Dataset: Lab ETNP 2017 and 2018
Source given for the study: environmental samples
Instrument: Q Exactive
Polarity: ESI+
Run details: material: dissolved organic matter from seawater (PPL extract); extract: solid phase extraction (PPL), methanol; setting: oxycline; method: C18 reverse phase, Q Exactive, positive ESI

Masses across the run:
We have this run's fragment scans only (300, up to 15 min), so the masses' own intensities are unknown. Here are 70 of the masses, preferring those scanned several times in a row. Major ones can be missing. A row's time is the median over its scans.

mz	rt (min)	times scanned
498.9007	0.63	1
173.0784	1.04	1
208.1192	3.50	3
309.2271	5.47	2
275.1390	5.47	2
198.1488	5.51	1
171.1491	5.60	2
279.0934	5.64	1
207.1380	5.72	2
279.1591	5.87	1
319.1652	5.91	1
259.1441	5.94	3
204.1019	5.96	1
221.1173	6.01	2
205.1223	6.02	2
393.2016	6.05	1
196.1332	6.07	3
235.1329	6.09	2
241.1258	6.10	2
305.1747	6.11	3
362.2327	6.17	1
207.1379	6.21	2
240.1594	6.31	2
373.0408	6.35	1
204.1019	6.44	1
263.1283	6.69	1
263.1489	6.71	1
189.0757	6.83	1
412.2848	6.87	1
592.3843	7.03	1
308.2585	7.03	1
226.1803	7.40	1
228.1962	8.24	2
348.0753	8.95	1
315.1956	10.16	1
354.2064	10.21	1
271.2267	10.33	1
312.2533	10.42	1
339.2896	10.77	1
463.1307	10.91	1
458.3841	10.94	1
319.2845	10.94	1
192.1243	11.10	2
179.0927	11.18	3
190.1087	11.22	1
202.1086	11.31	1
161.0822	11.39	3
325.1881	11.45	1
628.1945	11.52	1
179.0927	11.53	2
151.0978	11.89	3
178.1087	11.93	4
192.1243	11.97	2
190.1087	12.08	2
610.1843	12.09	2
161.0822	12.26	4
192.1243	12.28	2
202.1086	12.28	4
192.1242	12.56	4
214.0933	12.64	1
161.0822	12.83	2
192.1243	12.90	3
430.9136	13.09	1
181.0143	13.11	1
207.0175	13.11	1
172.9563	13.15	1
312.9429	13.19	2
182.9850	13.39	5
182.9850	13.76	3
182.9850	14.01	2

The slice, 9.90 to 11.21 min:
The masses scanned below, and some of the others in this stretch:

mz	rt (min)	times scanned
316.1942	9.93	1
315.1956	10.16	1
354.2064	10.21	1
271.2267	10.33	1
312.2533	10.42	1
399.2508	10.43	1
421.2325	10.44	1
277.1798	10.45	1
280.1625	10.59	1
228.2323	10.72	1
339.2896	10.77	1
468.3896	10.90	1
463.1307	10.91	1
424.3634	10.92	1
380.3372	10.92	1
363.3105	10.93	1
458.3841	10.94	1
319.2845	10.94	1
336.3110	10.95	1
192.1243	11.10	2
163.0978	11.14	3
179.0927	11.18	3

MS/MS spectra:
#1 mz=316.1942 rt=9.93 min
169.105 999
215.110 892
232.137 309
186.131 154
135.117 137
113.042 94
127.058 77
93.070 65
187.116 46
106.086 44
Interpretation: C16H30NO3S+; most likely C16H29NO3S as [M+H]+. No structure assigned. Estimated probability 0.94.
Peak formulas, by exact mass: 232.137 C11H22NO2S+; 215.110 C11H19O2S+; 187.116 C10H19OS+; 186.131 C10H20NS+; 169.105 C10H17S+; 135.117 C10H15+; 127.058 C7H11S+; 113.042 C6H9S+; 106.086 C4H12NO2+; 93.070 C7H9+

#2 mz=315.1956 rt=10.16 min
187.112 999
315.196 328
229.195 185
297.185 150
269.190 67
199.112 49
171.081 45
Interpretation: Formula C20H26O3, ion [M+H]+. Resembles 1,4a-dimethyl-9-oxo-7-propan-2-yl-3,4,10,10a-tetrahydro-2H-phenanthrene-1-carboxylic acid (CC(C)c1ccc2c(c1)C(=O)CC1C(C)(C(=O)O)CCCC21C) but not peak for peak; possibly an isomer.
Peak formulas, by exact mass: 315.196 precursor; 269.190 C19H25O+; 199.112 C14H15O+; 187.112 C13H15O+; 171.081 C12H11O+

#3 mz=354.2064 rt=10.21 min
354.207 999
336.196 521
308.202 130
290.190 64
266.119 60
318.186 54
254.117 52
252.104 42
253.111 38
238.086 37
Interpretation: The ion is C22H28NO3+. Estimated probability 1.00.
Peak formulas, by exact mass: 354.207 precursor; 336.196 C22H26NO2+; 318.186 C22H24NO+; 308.202 C21H26NO+; 290.190 C21H24N+; 266.119 C17H16NO2+; 254.117 C16H16NO2+; 238.086 C15H12NO2+

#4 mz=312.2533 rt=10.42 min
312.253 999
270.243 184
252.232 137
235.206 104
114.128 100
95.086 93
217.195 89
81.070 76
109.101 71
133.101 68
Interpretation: The ion is C18H34NO3+. Estimated probability 0.99.
Peak formulas, by exact mass: 312.253 precursor; 270.243 C16H32NO2+; 252.232 C16H30NO+; 235.206 C16H27O+; 217.195 C16H25+; 133.101 C10H13+; 114.128 C7H16N+; 109.101 C8H13+; 95.086 C7H11+; 81.070 C6H9+

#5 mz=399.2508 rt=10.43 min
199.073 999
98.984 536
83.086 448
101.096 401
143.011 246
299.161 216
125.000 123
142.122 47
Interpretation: Formula C18H39O7P, ion [M+H]+. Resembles Tri(butoxyethyl)phosphate (C(CC)COCCOP(=O)(OCCOCCCC)OCCOCCCC) but not peak for peak; possibly an isomer.
Peak formulas, by exact mass: 299.161 C12H28O6P+; 199.073 C6H16O5P+; 143.011 C2H8O5P+; 125.000 C2H6O4P+; 101.096 C6H13O+; 98.984 H4O4P+; 83.086 C6H11+

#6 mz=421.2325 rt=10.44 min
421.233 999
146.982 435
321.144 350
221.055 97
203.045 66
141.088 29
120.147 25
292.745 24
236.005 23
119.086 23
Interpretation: Elutes with scan 5, and the two masses fit one molecule, C18H39O7P, as [M+H]+ there and [M+Na]+ here. So this ion is probably C18H39NaO7P+.
Peak formulas, by exact mass: 421.233 precursor; 321.144 C12H27NaO6P+; 221.055 C6H15NaO5P+; 203.045 C6H13NaO4P+; 146.982 C2H5NaO4P+; 141.088 C6H14NaO2+; 119.086 C9H11+
Candidates for C18H39O7P [M+Na]+, with the chance of each: Tri(butoxyethyl)phosphate, CCCCOCCOP(=O)(OCCOCCCC)OCCOCCCC: 17%; none of these: 83%

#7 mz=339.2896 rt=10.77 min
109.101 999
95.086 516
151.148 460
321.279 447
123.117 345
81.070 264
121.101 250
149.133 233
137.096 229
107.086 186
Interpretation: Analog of FA 20:2; mass difference +30.0106, +CH2O. Ion C21H39O3+, neutral C21H38O3. The formula is firmer than the structure.
Peak formulas, by exact mass: 321.279 C21H37O2+; 151.148 C11H19+; 149.133 C11H17+; 137.096 C9H13O+; 123.117 C9H15+; 121.101 C9H13+; 109.101 C8H13+; 107.086 C8H11+; 95.086 C7H11+; 81.070 C6H9+

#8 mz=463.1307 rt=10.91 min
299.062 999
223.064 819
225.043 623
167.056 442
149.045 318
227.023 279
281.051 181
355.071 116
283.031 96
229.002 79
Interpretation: [M+H-2H2O]+ of C23H25F3N2O5S; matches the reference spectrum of CC1CN(c2ccc(OC(F)(F)F)cc2)CC(C)N1S(=O)(=O)c1cccc2c1CC(C(=O)O)C2.
Peak formulas, by exact mass: 299.062 C16H9F2N2O2+

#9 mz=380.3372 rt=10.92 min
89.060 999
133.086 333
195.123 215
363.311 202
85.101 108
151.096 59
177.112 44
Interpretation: Likely 3,6,9,12-Tetraoxatetracosan-1-ol, CCCCCCCCCCCCOCCOCCOCCOCCO or a close isomer (C20H42O5, [M+NH4]+). Estimated probability 0.82. Class: Organooxygen compounds.
Peak formulas, by exact mass: 363.311 C20H43O5+; 195.123 C8H19O5+; 151.096 C6H15O4+; 85.101 C6H13+

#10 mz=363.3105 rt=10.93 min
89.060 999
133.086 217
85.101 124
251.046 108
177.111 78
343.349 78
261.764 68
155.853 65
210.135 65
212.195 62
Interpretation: Appears at about the same time as scan 9, and together they fit one molecule, C20H42O5, as [M+NH4]+ there and [M+H]+ here. The ion is then C20H43O5+.
Peak formulas, by exact mass: 85.101 C6H13+
Candidates for C20H42O5 [M+H]+, with the chance of each: 3,6,9,12-Tetraoxatetracosan-1-ol, CCCCCCCCCCCCOCCOCCOCCOCCO: 49%; 2-[2-[2-[2-(3-methylundecoxy)ethoxy]ethoxy]ethoxy]ethanol, CCCCCCCCC(C)CCOCCOCCOCCOCCO: 4%; none of these: 47%

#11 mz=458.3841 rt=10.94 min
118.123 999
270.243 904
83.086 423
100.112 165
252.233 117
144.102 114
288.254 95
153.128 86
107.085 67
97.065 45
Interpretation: The ion is C26H52NO5+. Estimated probability 1.00.
Peak formulas, by exact mass: 288.254 C16H34NO3+; 270.243 C16H32NO2+; 252.233 C16H30NO+; 153.128 C10H17O+; 144.102 C7H14NO2+; 118.123 C6H16NO+; 107.085 C8H11+; 100.112 C6H14N+; 97.065 C6H9O+; 83.086 C6H11+

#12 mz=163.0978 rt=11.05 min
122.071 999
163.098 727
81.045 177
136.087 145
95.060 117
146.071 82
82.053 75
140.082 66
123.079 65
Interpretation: The ion is C8H11N4+. Estimated probability 1.00.
Peak formulas, by exact mass: 163.098 precursor; 146.071 C8H8N3+; 136.087 C7H10N3+; 122.071 C6H8N3+; 95.060 C5H7N2+; 81.045 C4H5N2+

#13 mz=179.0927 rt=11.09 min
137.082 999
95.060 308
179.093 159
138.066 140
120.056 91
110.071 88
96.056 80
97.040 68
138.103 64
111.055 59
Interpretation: The ion is C8H11N4O+. Estimated probability 1.00.
Peak formulas, by exact mass: 179.093 precursor; 138.066 C6H8N3O+; 137.082 C6H9N4+; 120.056 C6H6N3+; 111.055 C5H7N2O+; 110.071 C5H8N3+; 97.040 C4H5N2O+; 96.056 C4H6N3+; 95.060 C5H7N2+

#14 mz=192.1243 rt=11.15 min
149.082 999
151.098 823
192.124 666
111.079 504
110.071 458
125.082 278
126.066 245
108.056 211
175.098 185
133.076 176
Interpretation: The ion is C9H14N5+. Estimated probability 0.98.
Peak formulas, by exact mass: 192.124 precursor; 175.098 C9H11N4+; 151.098 C7H11N4+; 149.082 C7H9N4+; 133.076 C8H9N2+; 125.082 C5H9N4+; 110.071 C5H8N3+; 108.056 C5H6N3+

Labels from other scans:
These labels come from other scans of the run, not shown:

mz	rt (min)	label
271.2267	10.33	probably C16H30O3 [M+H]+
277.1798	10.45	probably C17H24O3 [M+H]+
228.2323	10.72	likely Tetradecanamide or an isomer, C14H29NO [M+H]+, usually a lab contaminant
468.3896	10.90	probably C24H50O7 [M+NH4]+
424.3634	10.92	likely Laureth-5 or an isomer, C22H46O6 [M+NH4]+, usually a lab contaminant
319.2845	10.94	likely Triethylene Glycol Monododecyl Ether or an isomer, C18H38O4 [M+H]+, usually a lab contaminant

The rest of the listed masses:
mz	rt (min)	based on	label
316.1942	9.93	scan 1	probably C16H29NO3S [M+H]+
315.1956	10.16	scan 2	tentatively 1,4a-dimethyl-9-oxo-7-propan-2-yl-3,4,10,10a-tetrahydro-2H-phenanthrene-1-carboxylic acid or an isomer, C20H26O3 [M+H]+
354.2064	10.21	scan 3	C22H28NO3+
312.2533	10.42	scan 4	C18H34NO3+
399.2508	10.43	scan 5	tentatively Tri(butoxyethyl)phosphate or an isomer, C18H39O7P [M+H]+, usually a lab contaminant
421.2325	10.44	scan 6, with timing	probably [M+Na]+ of the molecule that gives 399.2508 (tentatively Tri(butoxyethyl)phosphate or an isomer), usually a lab contaminant
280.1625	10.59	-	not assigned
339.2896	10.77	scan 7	C21H39O3+
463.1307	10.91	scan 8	putatively CC1CN(c2ccc(OC(F)(F)F)cc2)CC(C)N1S(=O)(=O)c1cccc2c1CC(C(=O)O)C2, C23H25F3N2O5S [M+H-2H2O]+
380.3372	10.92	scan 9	likely 3,6,9,12-Tetraoxatetracosan-1-ol or an isomer, C20H42O5 [M+NH4]+, usually a lab contaminant
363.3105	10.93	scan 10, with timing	probably [M+H]+ of the molecule that gives 380.3372 (likely 3,6,9,12-Tetraoxatetracosan-1-ol or an isomer), usually a lab contaminant
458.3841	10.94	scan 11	C26H52NO5+
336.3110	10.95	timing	probably [M+NH4]+ of the molecule that gives 319.2845 (likely Triethylene Glycol Monododecyl Ether or an isomer), usually a lab contaminant
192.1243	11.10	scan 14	C9H14N5+
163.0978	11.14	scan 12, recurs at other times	C8H11N4+ (perhaps background, or a peak's tail)
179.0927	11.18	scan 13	C8H11N4O+

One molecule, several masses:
- At 10.43 min, 2 masses probably come from one molecule, tentatively Tri(butoxyethyl)phosphate or an isomer (C18H39O7P), usually a lab contaminant: 399.2508 [M+H]+ and 421.2325 [M+Na]+.
- At 10.92 min, 2 masses probably come from one molecule, likely 3,6,9,12-Tetraoxatetracosan-1-ol or an isomer (C20H42O5), usually a lab contaminant: 380.3372 [M+NH4]+ and 363.3105 [M+H]+.
- At 10.94 min, 2 masses probably come from one molecule, likely Triethylene Glycol Monododecyl Ether or an isomer (C18H38O4), usually a lab contaminant: 319.2845 [M+H]+ and 336.3110 [M+NH4]+.